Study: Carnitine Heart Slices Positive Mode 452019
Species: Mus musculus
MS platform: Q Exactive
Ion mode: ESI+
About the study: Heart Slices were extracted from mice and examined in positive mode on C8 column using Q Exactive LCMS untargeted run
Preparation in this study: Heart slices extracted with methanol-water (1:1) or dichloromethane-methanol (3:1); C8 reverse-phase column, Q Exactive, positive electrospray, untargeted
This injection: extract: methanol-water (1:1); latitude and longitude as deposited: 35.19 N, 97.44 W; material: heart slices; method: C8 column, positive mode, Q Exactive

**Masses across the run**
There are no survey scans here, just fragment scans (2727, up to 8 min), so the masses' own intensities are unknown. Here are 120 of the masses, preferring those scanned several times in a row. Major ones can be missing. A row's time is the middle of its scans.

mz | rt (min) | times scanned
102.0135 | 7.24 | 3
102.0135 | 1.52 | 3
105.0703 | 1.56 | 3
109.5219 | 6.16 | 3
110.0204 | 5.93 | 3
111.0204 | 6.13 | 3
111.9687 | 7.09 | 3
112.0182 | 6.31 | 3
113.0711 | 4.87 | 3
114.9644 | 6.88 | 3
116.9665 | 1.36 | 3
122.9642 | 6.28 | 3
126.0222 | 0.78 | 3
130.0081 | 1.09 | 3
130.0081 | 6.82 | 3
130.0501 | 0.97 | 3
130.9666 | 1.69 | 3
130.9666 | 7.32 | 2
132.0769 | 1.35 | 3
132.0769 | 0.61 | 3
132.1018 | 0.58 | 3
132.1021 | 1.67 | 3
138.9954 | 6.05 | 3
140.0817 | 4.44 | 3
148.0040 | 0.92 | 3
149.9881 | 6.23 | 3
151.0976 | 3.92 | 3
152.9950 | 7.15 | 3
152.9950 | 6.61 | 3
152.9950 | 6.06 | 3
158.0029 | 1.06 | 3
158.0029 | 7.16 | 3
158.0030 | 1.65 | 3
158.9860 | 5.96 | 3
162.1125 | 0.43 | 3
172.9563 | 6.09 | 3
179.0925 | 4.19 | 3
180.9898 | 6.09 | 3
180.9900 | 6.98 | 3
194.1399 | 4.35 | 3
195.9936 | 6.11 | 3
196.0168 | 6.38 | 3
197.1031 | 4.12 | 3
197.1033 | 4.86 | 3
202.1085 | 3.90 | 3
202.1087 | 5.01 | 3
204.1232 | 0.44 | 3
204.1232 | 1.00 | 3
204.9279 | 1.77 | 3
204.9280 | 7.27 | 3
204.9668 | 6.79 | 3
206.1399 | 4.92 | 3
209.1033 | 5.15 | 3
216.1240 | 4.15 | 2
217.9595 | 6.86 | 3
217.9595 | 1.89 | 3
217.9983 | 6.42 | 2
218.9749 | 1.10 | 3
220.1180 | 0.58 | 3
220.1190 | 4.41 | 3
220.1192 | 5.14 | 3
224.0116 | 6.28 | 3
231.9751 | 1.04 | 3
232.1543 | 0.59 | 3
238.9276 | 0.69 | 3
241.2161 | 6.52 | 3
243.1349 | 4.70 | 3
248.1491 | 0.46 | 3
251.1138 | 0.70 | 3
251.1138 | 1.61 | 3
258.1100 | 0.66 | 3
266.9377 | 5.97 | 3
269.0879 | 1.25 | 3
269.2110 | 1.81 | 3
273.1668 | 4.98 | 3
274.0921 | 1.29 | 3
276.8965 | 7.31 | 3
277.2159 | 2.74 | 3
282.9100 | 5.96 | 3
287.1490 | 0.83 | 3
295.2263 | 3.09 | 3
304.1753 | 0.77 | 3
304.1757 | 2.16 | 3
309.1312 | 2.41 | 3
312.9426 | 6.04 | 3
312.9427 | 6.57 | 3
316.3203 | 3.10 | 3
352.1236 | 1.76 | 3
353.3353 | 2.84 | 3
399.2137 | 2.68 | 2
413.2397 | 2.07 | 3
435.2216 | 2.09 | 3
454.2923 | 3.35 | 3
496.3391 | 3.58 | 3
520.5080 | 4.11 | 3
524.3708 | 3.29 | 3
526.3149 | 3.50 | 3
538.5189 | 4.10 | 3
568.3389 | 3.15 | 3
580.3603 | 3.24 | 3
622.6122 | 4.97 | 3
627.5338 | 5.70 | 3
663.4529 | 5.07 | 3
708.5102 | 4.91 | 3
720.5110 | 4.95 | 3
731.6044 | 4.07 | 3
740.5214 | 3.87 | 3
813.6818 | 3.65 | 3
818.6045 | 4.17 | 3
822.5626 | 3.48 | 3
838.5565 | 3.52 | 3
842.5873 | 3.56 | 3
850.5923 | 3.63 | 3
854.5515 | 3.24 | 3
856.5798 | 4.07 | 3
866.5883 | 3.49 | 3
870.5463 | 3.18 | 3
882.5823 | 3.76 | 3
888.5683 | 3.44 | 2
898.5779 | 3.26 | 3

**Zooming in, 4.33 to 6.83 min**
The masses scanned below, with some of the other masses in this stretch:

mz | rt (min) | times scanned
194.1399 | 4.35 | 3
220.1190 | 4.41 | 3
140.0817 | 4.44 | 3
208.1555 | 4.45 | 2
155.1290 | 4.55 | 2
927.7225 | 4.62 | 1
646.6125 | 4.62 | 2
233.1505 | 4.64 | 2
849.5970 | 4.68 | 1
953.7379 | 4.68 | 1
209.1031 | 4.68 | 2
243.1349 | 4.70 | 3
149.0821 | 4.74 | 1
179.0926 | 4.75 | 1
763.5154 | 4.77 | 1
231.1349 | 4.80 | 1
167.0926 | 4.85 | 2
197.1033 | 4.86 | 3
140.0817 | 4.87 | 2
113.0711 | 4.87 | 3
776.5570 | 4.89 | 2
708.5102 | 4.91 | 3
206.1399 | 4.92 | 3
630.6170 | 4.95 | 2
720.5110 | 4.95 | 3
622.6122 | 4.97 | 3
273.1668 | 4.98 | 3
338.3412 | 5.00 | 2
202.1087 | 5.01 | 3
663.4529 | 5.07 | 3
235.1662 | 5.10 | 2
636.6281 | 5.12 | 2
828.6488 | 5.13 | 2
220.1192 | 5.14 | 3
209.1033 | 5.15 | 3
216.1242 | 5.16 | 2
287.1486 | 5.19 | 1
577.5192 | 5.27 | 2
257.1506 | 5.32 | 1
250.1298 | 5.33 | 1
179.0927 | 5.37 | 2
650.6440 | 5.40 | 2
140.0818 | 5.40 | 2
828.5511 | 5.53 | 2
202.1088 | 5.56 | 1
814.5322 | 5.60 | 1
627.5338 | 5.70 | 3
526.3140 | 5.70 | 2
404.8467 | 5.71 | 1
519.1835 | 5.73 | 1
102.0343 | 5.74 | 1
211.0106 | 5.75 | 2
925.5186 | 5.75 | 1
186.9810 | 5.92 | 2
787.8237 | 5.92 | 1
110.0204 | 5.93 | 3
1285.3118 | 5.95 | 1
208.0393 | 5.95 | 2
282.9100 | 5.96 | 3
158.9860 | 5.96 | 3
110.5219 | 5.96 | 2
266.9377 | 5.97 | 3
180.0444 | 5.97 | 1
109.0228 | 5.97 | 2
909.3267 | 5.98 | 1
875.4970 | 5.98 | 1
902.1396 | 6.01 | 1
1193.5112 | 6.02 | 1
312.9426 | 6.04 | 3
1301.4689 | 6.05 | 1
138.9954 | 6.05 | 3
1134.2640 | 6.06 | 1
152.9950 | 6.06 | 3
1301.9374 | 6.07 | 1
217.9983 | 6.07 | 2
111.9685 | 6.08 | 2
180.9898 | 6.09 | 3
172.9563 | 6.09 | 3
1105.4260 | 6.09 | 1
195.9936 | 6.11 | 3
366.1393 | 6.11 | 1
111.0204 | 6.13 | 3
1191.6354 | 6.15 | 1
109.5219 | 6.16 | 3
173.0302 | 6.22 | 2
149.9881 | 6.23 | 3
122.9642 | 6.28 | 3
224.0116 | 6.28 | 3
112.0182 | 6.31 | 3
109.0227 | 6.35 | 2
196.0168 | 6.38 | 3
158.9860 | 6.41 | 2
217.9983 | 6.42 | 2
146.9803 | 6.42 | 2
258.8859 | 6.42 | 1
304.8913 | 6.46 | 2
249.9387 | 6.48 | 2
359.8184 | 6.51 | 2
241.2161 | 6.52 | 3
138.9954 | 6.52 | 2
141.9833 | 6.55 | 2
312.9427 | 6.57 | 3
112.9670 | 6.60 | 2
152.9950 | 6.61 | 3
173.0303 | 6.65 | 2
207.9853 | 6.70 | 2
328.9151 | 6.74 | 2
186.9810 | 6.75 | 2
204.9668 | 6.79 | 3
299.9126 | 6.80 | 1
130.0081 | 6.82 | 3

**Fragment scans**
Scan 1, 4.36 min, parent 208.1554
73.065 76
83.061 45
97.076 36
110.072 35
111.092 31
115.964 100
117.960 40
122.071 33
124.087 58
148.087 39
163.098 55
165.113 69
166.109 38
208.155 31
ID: Ion formula C10H18N5+; adduct and structure open. Another ion of the same compound would help confirm this. (p = 0.94).
Fragment ions: 83.061 C4H7N2+ (C6H11N3 lost); 97.076 C5H9N2+ (C5H9N3 lost); 110.072 C5H8N3+ (C5H10N2 lost); 111.092 C6H11N2+ (C4H7N3 lost); 122.071 C6H8N3+ (C4H10N2 lost); 124.087 C6H10N3+ (C4H8N2 lost); 148.087 C8H10N3+ (C2H8N2 lost); 163.098 C8H11N4+ (C2H7N lost); 165.113 C8H13N4+ (C2H5N lost); 166.109 C7H12N5+ (C3H6 lost); 208.155 C10H18N5+ (precursor)

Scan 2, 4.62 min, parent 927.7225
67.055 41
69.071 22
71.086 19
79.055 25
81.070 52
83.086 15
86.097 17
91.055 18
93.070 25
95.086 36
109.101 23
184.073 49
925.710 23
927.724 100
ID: Low-mass fragments fit 109.101 C8H13+, 95.086 C7H11+, 93.070 C7H9+, 91.055 C7H7+, 86.097 C5H12N+, 83.086 C6H11+, 81.070 C6H9+, 79.055 C6H7+, 71.086 C5H11+, 69.071 C5H9+, 67.055 C5H7+. Commonly read as 91.055 (benzyl or tropylium), though other structures fit. No confident formula. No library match.

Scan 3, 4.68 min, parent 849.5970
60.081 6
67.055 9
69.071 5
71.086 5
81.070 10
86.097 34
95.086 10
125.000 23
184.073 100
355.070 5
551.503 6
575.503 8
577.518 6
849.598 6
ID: Low-mass fragments fit 95.086 C7H11+, 86.097 C5H12N+, 81.070 C6H9+, 71.086 C5H11+, 67.055 C5H7+, 60.081 C3H10N+. No confident formula. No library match.

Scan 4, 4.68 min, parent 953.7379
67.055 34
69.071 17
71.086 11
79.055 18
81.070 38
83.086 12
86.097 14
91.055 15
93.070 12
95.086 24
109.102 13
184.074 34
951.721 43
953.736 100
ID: Low-mass fragments fit 109.102 C8H13+, 95.086 C7H11+, 93.070 C7H9+, 91.055 C7H7+, 86.097 C5H12N+, 83.086 C6H11+, 81.070 C6H9+, 79.055 C6H7+, 71.086 C5H11+, 69.071 C5H9+, 67.055 C5H7+. Commonly read as 91.055 (benzyl or tropylium), though other structures fit. No confident formula. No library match.

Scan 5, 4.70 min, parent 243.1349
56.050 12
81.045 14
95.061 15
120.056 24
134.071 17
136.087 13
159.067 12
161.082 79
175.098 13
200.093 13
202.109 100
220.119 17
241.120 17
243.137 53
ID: Ion formula C12H15N6+; adduct and structure open. Another ion of the same compound would help confirm this. (p = 0.97).
Fragment ions: 56.050 C3H6N+ (C9H9N5 lost); 81.045 C4H5N2+ (C8H10N4 lost); 95.061 C5H7N2+ (C7H8N4 lost); 120.056 C6H6N3+ (C6H9N3 lost); 134.071 C7H8N3+ (C5H7N3 lost); 136.087 C7H10N3+ (C5H5N3 lost); 159.067 C8H7N4+ (C4H8N2 lost); 161.082 C8H9N4+ (C4H6N2 lost); 175.098 C9H11N4+ (C3H4N2 lost); 200.093 C10H10N5+ (C2H5N lost); 202.109 C10H12N5+ (C2H3N lost); 243.137 C12H15N6+ (precursor)

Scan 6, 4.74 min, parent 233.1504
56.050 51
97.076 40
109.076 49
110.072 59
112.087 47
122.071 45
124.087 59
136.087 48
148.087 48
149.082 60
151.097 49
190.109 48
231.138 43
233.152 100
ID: Ion formula C11H17N6+; adduct and structure open. Another ion of the same compound would help confirm this. (p = 0.94).
Fragment ions: 56.050 C3H6N+ (C8H11N5 lost); 97.076 C5H9N2+ (C6H8N4 lost); 109.076 C6H9N2+ (C5H8N4 lost); 110.072 C5H8N3+ (C6H9N3 lost); 112.087 C5H10N3+ (C6H7N3 lost); 122.071 C6H8N3+ (C5H9N3 lost); 124.087 C6H10N3+ (C5H7N3 lost); 136.087 C7H10N3+ (C4H7N3 lost); 148.087 C8H10N3+ (C3H7N3 lost); 149.082 C7H9N4+ (C4H8N2 lost); 151.097 C7H11N4+ (C4H6N2 lost); 190.109 C9H12N5+ (C2H5N lost); 233.152 C11H17N6+ (precursor)

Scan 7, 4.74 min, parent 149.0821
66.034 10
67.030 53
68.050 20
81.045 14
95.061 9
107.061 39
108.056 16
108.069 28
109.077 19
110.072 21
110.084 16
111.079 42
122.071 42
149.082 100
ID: Ion formula C7H9N4+; adduct and structure open. (p = 0.99).
Fragment ions: 66.034 C4H4N+ (C3H5N3 lost); 67.030 C3H3N2+ (C4H6N2 lost); 68.050 C4H6N+ (C3H3N3 lost); 81.045 C4H5N2+ (C3H4N2 lost); 95.061 C5H7N2+ (C2H2N2 lost); 107.061 C6H7N2+ (CH2N2 lost); 108.056 C5H6N3+ (C2H3N lost); 108.069 C6H8N2+•; 109.077 C6H9N2+ (CN2 lost); 110.072 C5H8N3+ (C2HN lost); 122.071 C6H8N3+ (HCN lost)

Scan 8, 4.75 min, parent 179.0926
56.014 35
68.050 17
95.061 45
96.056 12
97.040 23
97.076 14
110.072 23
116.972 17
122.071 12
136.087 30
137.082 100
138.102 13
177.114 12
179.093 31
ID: Ion formula C8H11N4O+; adduct and structure open. (p = 0.98).
Fragment ions: 56.014 C2H2NO+ (C6H9N3 lost); 68.050 C4H6N+ (C4H5N3O lost); 95.061 C5H7N2+ (C3H4N2O lost); 96.056 C4H6N3+ (C4H5NO lost); 97.040 C4H5N2O+ (C4H6N2 lost); 97.076 C5H9N2+ (C3H2N2O lost); 110.072 C5H8N3+ (C3H3NO lost); 122.071 C6H8N3+ (C2H3NO lost); 136.087 C7H10N3+ (HNCO lost); 137.082 C6H9N4+ (C2H2O lost); 179.093 C8H11N4O+ (precursor)

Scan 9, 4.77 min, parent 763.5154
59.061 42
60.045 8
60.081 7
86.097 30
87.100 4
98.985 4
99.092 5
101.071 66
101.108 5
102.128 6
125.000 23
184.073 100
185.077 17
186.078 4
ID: Low-mass fragments fit 102.128 C6H16N+, 101.108 C5H13N2+, 101.071 C4H9N2O+, 99.092 C5H11N2+, 86.097 C5H12N+, 60.081 C3H10N+, 60.045 C2H6NO+, 59.061 C2H7N2+. No confident formula. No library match.

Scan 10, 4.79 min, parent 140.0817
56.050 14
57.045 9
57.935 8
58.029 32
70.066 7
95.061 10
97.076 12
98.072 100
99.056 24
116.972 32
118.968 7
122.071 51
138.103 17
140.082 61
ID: Ion C6H10N3O+, likely [M+H]+ of C6H9N3O; structure open. (p = 0.86).
Fragment ions: 56.050 C3H6N+ (C3H4N2O lost); 57.045 C2H5N2+ (C4H5NO lost); 58.029 C2H4NO+ (C4H6N2 lost); 70.066 C4H8N+ (C2H2N2O lost); 95.061 C5H7N2+ (CH3NO lost); 97.076 C5H9N2+ (HNCO lost); 98.072 C4H8N3+ (C2H2O lost); 99.056 C4H7N2O+ (C2H3N lost); 122.071 C6H8N3+ (H2O lost); 140.082 C6H10N3O+ (precursor)

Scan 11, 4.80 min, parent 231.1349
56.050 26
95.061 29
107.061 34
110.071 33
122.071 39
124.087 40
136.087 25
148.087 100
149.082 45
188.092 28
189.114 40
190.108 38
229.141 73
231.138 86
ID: Ion formula C11H15N6+; adduct and structure open. Another ion of the same compound would help confirm this. (p = 0.96).
Fragment ions: 56.050 C3H6N+ (C8H9N5 lost); 95.061 C5H7N2+ (C6H8N4 lost); 107.061 C6H7N2+ (C5H8N4 lost); 110.071 C5H8N3+ (C6H7N3 lost); 122.071 C6H8N3+ (C5H7N3 lost); 124.087 C6H10N3+ (C5H5N3 lost); 136.087 C7H10N3+ (C4H5N3 lost); 148.087 C8H10N3+ (C3H5N3 lost); 149.082 C7H9N4+ (C4H6N2 lost); 189.114 C10H13N4+ (CH2N2 lost); 190.108 C9H12N5+ (C2H3N lost); 231.138 C11H15N6+ (precursor)

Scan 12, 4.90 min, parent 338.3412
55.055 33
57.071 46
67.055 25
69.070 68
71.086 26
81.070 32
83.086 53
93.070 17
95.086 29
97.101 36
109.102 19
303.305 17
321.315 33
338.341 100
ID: Ion C22H44NO+, likely [M+H]+ of C22H43NO; structure open. (p = 0.91). Class: Fatty Acyls.
Fragment ions: 55.055 C4H7+; 57.071 C4H9+; 67.055 C5H7+; 69.070 C5H9+; 71.086 C5H11+; 81.070 C6H9+; 83.086 C6H11+; 93.070 C7H9+; 95.086 C7H11+; 97.101 C7H13+; 109.102 C8H13+; 303.305 C22H39+ (H2O + NH3 lost); 321.315 C22H41O+ (NH3 lost); 338.341 C22H44NO+ (precursor)

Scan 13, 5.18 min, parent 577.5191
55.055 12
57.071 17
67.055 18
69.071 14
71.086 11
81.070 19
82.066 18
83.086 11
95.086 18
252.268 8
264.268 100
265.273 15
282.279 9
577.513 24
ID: Tentative composition C37H69O4+.

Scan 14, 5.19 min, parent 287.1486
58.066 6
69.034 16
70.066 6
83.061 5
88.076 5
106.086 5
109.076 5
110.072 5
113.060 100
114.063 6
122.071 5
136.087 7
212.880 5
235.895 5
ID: Tentatively C=C(C)C(=O)OCCOCCOCCOC(=O)C(=C)C (C14H22O6, [M+H]+). (p = 0.57).
Fragment ions: 69.034 C4H5O+; 113.060 C6H9O2+ (C8H14O4 lost)
Ranked candidates for C14H22O6 [M+H]+: C=C(C)C(=O)OCCOCCOCCOC(=O)C(=C)C: 0.57; other: 0.43

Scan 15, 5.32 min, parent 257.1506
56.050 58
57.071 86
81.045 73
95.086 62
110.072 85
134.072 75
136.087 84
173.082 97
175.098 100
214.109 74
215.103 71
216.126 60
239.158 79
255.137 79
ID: Tentative composition C13H17N6+. Another ion of the same compound would help confirm this. (p = 0.89).
Fragment ions: 56.050 C3H6N+; 57.071 C4H9+; 81.045 C4H5N2+ (C9H12N4 lost); 95.086 C7H11+ (C6H6N6 lost); 110.072 C5H8N3+ (C8H9N3 lost); 134.072 C7H8N3+ (C6H9N3 lost); 136.087 C7H10N3+ (C6H7N3 lost); 173.082 C9H9N4+ (C4H8N2 lost); 175.098 C9H11N4+ (C4H6N2 lost); 214.109 C11H12N5+ (C2H5N lost)

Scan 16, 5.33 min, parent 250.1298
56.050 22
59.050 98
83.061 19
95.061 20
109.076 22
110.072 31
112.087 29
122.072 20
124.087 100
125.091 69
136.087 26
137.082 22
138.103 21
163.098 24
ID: Tentative composition C11H16N5O2+. Another ion of the same compound would help confirm this. (p = 0.85).
Fragment ions: 56.050 C3H6N+ (C8H10N4O2 lost); 59.050 C3H7O+ (C8H9N5O lost); 83.061 C4H7N2+ (C7H9N3O2 lost); 95.061 C5H7N2+ (C6H9N3O2 lost); 109.076 C6H9N2+ (C5H7N3O2 lost); 110.072 C5H8N3+ (C6H8N2O2 lost); 112.087 C5H10N3+ (C6H6N2O2 lost); 122.072 C6H8N3+ (C5H8N2O2 lost); 124.087 C6H10N3+ (C5H6N2O2 lost); 136.087 C7H10N3+ (C4H6N2O2 lost); 137.082 C6H9N4+ (C5H7NO2 lost); 138.103 C7H12N3+ (C4H4N2O2 lost); 163.098 C8H11N4+ (C3H5NO2 lost)

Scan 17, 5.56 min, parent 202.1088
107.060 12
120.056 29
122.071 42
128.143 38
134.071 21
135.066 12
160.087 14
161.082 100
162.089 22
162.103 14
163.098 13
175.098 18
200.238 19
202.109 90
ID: Ion formula C10H12N5+; adduct and structure open. This scan alone may not settle the call. (p = 0.96).
Fragment ions: 107.060 C6H7N2+ (C4H5N3 lost); 120.056 C6H6N3+ (C4H6N2 lost); 122.071 C6H8N3+ (C4H4N2 lost); 134.071 C7H8N3+ (C3H4N2 lost); 135.066 C6H7N4+ (C4H5N lost); 160.087 C9H10N3+ (CH2N2 lost); 161.082 C8H9N4+ (C2H3N lost); 162.103 C9H12N3+ (CN2 lost); 163.098 C8H11N4+ (C2HN lost); 175.098 C9H11N4+ (HCN lost); 202.109 C10H12N5+ (precursor)

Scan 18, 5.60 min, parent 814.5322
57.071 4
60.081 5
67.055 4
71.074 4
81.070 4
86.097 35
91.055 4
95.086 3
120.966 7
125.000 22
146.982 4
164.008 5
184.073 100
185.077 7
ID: Tentative composition C45H78NNaO8P+. (p = 0.88). Class: Glycerophospholipids. Another ion of the same compound would help confirm this.
Fragment ions: 60.081 C3H10N+; 67.055 C5H7+; 86.097 C5H12N+; 164.008 C2H8NNaO4P+

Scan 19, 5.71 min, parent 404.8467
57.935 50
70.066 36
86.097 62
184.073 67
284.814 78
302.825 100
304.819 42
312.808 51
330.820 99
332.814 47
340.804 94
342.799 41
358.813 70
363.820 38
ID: Low-mass fragments fit 86.097 C5H12N+, 70.066 C4H8N+. Commonly read as 70.066 (proline immonium), though other structures fit. No confident formula. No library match.

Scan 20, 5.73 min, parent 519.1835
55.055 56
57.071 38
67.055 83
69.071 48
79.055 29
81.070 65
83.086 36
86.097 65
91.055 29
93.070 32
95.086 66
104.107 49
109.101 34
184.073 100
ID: Low-mass fragments fit 109.101 C8H13+, 104.107 C5H14NO+, 95.086 C7H11+, 93.070 C7H9+, 91.055 C7H7+, 86.097 C5H12N+, 83.086 C6H11+, 81.070 C6H9+, 79.055 C6H7+, 69.071 C5H9+, 67.055 C5H7+, 57.071 C4H9+, 55.055 C4H7+. Commonly read as 104.107 (choline), 91.055 (benzyl or tropylium), though other structures fit. No confident formula. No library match.

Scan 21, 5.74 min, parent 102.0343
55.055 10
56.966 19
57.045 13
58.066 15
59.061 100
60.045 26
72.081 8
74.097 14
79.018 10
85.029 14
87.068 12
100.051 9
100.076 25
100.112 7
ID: No confident formula. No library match.

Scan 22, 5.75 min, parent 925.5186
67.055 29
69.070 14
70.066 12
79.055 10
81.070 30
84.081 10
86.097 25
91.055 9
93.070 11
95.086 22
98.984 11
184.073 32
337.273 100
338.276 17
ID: Low-mass fragments fit 95.086 C7H11+, 93.070 C7H9+, 91.055 C7H7+, 86.097 C5H12N+, 84.081 C5H10N+, 81.070 C6H9+, 79.055 C6H7+, 70.066 C4H8N+, 69.070 C5H9+, 67.055 C5H7+. No confident formula. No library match.

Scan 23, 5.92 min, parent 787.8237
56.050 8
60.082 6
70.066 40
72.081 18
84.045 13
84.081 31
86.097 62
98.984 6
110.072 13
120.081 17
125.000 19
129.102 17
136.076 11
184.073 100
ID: Low-mass fragments fit 120.081 C8H10N+, 110.072 C5H8N3+, 86.097 C5H12N+, 84.081 C5H10N+, 84.045 C4H6NO+, 72.081 C4H10N+, 70.066 C4H8N+, 60.082 C3H10N+, 56.050 C3H6N+. Commonly read as 120.081 (phenylalanine immonium), 84.081 (lysine or pipecolate immonium), 70.066 (proline immonium), though other structures fit. No confident formula. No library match.

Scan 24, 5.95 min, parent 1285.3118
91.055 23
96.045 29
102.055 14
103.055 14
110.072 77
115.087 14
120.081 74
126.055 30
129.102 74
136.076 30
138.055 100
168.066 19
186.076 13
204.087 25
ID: Low-mass fragments fit 120.081 C8H10N+, 115.087 C5H11N2O+, 110.072 C5H8N3+, 103.055 C8H7+, 102.055 C4H8NO2+, 96.045 C5H6NO+, 91.055 C7H7+. Commonly read as 120.081 (phenylalanine immonium), 110.072 (histidine immonium), 91.055 (benzyl or tropylium), though other structures fit. No confident formula. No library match.

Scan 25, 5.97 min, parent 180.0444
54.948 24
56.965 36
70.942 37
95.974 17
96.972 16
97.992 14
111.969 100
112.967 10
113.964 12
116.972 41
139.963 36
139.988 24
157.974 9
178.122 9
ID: Reads as inorganic or metal-containing ion. (p = 0.80)

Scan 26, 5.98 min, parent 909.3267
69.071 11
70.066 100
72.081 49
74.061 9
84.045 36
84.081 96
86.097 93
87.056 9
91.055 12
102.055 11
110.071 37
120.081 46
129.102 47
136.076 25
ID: Low-mass fragments fit 120.081 C8H10N+, 110.071 C5H8N3+, 102.055 C4H8NO2+, 91.055 C7H7+, 87.056 C3H7N2O+, 86.097 C5H12N+, 84.081 C5H10N+, 84.045 C4H6NO+, 74.061 C3H8NO+, 72.081 C4H10N+, 70.066 C4H8N+, 69.071 C5H9+. Commonly read as 120.081 (phenylalanine immonium), 110.071 (histidine immonium), 84.081 (lysine or pipecolate immonium), though other structures fit. No confident formula. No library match.

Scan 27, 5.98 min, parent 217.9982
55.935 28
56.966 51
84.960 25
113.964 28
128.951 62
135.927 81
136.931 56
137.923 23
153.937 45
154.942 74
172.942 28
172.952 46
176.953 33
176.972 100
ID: Reads as inorganic or metal-containing ion. (p = 0.80)

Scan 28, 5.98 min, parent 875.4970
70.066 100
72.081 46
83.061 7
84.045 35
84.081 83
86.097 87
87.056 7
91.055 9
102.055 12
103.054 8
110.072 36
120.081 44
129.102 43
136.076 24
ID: Low-mass fragments fit 120.081 C8H10N+, 110.072 C5H8N3+, 103.054 C8H7+, 102.055 C4H8NO2+, 91.055 C7H7+, 87.056 C3H7N2O+, 86.097 C5H12N+, 84.081 C5H10N+, 84.045 C4H6NO+, 83.061 C4H7N2+, 72.081 C4H10N+, 70.066 C4H8N+. Commonly read as 120.081 (phenylalanine immonium), 110.072 (histidine immonium), 84.081 (lysine or pipecolate immonium), though other structures fit. No confident formula. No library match.

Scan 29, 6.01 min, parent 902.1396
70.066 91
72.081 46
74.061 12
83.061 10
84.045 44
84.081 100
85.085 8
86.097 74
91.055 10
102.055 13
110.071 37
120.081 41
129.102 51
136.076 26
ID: Low-mass fragments fit 120.081 C8H10N+, 110.071 C5H8N3+, 102.055 C4H8NO2+, 91.055 C7H7+, 86.097 C5H12N+, 84.081 C5H10N+, 84.045 C4H6NO+, 83.061 C4H7N2+, 74.061 C3H8NO+, 72.081 C4H10N+, 70.066 C4H8N+. Commonly read as 120.081 (phenylalanine immonium), 110.071 (histidine immonium), 86.097 (leucine or isoleucine immonium), though other structures fit. No confident formula. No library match.

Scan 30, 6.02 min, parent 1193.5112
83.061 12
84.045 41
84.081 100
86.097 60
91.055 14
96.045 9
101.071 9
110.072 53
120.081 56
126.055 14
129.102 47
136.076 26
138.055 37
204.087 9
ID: Low-mass fragments fit 120.081 C8H10N+, 110.072 C5H8N3+, 101.071 C4H9N2O+, 96.045 C5H6NO+, 91.055 C7H7+, 86.097 C5H12N+, 84.081 C5H10N+, 84.045 C4H6NO+, 83.061 C4H7N2+. Commonly read as 120.081 (phenylalanine immonium), 110.072 (histidine immonium), 86.097 (leucine or isoleucine immonium), though other structures fit. No confident formula. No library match.

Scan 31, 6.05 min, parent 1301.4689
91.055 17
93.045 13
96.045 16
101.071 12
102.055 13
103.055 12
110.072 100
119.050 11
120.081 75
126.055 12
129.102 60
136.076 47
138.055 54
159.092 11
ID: Low-mass fragments fit 159.092 C10H11N2+, 120.081 C8H10N+, 110.072 C5H8N3+, 103.055 C8H7+, 102.055 C4H8NO2+, 101.071 C4H9N2O+, 96.045 C5H6NO+, 93.045 C5H5N2+, 91.055 C7H7+. Commonly read as 120.081 (phenylalanine immonium), 110.072 (histidine immonium), 91.055 (benzyl or tropylium), though other structures fit. No confident formula. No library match.

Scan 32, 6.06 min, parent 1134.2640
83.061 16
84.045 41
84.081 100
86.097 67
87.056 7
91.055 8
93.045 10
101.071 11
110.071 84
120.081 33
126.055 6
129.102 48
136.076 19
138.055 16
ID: Low-mass fragments fit 136.076 C8H10NO+, 120.081 C8H10N+, 110.071 C5H8N3+, 101.071 C4H9N2O+, 93.045 C5H5N2+, 91.055 C7H7+, 87.056 C3H7N2O+, 86.097 C5H12N+, 84.081 C5H10N+, 84.045 C4H6NO+, 83.061 C4H7N2+. Commonly read as 136.076 (tyrosine immonium), 120.081 (phenylalanine immonium), 110.071 (histidine immonium), though other structures fit. No confident formula. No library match.

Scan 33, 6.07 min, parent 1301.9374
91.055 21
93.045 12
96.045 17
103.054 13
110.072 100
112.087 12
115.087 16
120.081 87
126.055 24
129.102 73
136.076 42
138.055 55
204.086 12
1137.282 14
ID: Low-mass fragments fit 120.081 C8H10N+, 115.087 C5H11N2O+, 112.087 C5H10N3+, 110.072 C5H8N3+, 103.054 C8H7+, 96.045 C5H6NO+, 93.045 C5H5N2+, 91.055 C7H7+. Commonly read as 120.081 (phenylalanine immonium), 110.072 (histidine immonium), 91.055 (benzyl or tropylium), though other structures fit. No confident formula. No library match.

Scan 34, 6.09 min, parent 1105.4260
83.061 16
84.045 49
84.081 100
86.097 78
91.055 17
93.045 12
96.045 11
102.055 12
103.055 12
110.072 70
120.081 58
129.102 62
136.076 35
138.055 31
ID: Low-mass fragments fit 120.081 C8H10N+, 110.072 C5H8N3+, 103.055 C8H7+, 102.055 C4H8NO2+, 96.045 C5H6NO+, 93.045 C5H5N2+, 91.055 C7H7+, 86.097 C5H12N+, 84.081 C5H10N+, 84.045 C4H6NO+, 83.061 C4H7N2+. Commonly read as 120.081 (phenylalanine immonium), 110.072 (histidine immonium), 91.055 (benzyl or tropylium), though other structures fit. No confident formula. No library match.

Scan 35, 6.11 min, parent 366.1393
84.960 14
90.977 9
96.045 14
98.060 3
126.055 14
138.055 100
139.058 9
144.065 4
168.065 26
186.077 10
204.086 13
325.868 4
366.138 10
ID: Tentatively Gal.beta.1-4GlcNAc, CC(=O)NC1C(O)OC(CO)C(OC2OC(CO)C(O)C(O)C2O)C1O or a related isomer (C14H25NO11, [M+H-H2O]+). (p = 0.51). Class: Organooxygen compounds.
Fragment ions: 96.045 C5H6NO+; 126.055 C6H8NO2+; 138.055 C7H8NO2+; 144.065 C6H10NO3+; 168.065 C8H10NO3+ (C6H14O7 lost); 186.077 C8H12NO4+ (C6H12O6 lost); 366.138 C14H24NO10+ (precursor)

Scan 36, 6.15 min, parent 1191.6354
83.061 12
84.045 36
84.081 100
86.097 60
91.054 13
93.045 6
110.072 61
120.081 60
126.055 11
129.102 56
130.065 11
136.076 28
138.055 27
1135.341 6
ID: Low-mass fragments fit 120.081 C8H10N+, 110.072 C5H8N3+, 93.045 C5H5N2+, 91.054 C7H7+, 86.097 C5H12N+, 84.081 C5H10N+, 84.045 C4H6NO+, 83.061 C4H7N2+. Commonly read as 120.081 (phenylalanine immonium), 110.072 (histidine immonium), 86.097 (leucine or isoleucine immonium), though other structures fit. No confident formula. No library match.

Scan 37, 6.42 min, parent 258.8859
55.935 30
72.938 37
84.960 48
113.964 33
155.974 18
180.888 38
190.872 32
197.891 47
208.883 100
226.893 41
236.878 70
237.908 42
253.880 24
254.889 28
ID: Reads as inorganic or metal-containing ion. (p = 0.80)

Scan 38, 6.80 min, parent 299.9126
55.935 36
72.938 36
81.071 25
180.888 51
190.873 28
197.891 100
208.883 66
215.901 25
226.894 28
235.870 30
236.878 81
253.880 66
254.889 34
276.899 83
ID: Reads as inorganic or metal-containing ion. (p = 0.80)

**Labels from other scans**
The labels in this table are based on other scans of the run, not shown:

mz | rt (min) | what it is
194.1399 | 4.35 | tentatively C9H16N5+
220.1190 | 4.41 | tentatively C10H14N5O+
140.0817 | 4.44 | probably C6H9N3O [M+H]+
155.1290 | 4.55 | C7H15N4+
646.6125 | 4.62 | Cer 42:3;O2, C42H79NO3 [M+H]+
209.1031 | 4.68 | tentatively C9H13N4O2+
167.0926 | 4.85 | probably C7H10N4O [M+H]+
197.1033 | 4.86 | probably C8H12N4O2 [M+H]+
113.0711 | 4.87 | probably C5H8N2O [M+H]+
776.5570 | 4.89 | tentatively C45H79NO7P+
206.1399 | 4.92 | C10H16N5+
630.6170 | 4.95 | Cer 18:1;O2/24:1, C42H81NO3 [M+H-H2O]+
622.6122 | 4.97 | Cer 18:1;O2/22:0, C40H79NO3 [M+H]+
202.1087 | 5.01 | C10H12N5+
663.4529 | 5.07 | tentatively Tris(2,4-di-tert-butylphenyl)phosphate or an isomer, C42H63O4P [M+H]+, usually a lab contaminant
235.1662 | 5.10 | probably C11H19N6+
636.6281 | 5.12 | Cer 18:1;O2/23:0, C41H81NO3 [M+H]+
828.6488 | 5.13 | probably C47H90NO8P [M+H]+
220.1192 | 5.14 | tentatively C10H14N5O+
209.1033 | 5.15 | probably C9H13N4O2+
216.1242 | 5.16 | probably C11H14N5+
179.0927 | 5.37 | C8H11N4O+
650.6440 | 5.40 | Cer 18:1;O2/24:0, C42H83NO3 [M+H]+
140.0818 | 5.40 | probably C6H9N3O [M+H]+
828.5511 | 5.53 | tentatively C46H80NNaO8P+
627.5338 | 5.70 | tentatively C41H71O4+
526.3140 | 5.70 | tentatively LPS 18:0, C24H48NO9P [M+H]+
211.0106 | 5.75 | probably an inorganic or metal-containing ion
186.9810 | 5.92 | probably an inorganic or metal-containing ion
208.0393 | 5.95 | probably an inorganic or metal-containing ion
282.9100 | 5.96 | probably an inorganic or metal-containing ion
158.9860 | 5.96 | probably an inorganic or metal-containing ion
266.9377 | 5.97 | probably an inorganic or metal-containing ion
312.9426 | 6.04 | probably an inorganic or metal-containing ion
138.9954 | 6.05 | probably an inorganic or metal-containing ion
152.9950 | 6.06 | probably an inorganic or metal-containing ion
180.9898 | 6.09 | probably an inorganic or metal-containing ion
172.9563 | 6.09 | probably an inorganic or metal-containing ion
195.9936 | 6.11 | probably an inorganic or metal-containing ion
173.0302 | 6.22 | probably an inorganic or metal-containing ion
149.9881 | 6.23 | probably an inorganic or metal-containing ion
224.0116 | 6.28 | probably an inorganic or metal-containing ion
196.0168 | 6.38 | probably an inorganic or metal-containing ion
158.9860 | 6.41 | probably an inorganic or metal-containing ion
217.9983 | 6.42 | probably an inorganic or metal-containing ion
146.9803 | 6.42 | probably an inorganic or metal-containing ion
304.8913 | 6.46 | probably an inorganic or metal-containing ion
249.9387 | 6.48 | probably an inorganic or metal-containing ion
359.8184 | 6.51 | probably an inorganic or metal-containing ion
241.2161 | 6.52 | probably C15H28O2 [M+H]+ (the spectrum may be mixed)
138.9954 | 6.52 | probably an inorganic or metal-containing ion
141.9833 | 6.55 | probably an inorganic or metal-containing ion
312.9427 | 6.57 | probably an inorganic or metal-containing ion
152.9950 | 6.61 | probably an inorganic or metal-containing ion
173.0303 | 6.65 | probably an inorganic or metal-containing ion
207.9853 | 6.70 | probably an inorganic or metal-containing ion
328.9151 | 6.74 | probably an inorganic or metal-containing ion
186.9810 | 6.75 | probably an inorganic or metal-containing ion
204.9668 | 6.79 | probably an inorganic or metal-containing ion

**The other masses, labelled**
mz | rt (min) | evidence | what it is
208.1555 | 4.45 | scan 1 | probably C10H18N5+
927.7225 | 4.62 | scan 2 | unlabelled
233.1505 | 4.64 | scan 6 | probably C11H17N6+
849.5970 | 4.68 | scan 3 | unlabelled
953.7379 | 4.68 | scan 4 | unlabelled
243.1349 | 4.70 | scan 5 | probably C12H15N6+
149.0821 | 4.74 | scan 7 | C7H9N4+
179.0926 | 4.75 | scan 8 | C8H11N4O+
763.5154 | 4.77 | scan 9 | unlabelled
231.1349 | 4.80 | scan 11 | probably C11H15N6+
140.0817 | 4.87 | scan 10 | probably C6H9N3O [M+H]+
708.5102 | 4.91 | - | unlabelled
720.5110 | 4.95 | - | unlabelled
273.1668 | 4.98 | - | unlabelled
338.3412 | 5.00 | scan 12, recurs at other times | probably C22H43NO [M+H]+ (perhaps background, or a peak's tail)
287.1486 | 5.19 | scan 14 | tentatively C=C(C)C(=O)OCCOCCOCCOC(=O)C(=C)C, C14H22O6 [M+H]+, usually a lab contaminant
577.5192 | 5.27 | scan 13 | tentatively C37H69O4+
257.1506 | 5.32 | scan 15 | tentatively C13H17N6+
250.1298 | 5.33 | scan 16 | tentatively C11H16N5O2+
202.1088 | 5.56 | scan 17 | probably C10H12N5+
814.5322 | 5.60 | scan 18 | tentatively C45H78NNaO8P+
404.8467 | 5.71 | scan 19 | unlabelled
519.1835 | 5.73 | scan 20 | unlabelled
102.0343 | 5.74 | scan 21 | unlabelled
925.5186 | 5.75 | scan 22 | unlabelled
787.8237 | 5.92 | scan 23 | unlabelled
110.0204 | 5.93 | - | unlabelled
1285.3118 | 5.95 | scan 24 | unlabelled
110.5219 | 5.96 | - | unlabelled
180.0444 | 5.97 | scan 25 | probably an inorganic or metal-containing ion
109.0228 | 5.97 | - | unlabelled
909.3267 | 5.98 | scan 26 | unlabelled
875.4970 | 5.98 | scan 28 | unlabelled
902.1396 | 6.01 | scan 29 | unlabelled
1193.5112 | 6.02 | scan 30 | unlabelled
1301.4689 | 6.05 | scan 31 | unlabelled
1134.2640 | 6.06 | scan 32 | unlabelled
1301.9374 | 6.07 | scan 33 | unlabelled
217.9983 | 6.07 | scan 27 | probably an inorganic or metal-containing ion
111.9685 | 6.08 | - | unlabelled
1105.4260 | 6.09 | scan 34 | unlabelled
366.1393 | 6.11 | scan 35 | tentatively Gal.beta.1-4GlcNAc or an isomer, C14H25NO11 [M+H-H2O]+
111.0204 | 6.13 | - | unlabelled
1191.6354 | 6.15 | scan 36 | unlabelled
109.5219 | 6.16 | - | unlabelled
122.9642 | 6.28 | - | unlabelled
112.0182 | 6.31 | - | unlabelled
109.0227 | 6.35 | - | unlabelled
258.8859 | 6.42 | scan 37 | probably an inorganic or metal-containing ion
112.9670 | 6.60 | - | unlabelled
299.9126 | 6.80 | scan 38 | probably an inorganic or metal-containing ion
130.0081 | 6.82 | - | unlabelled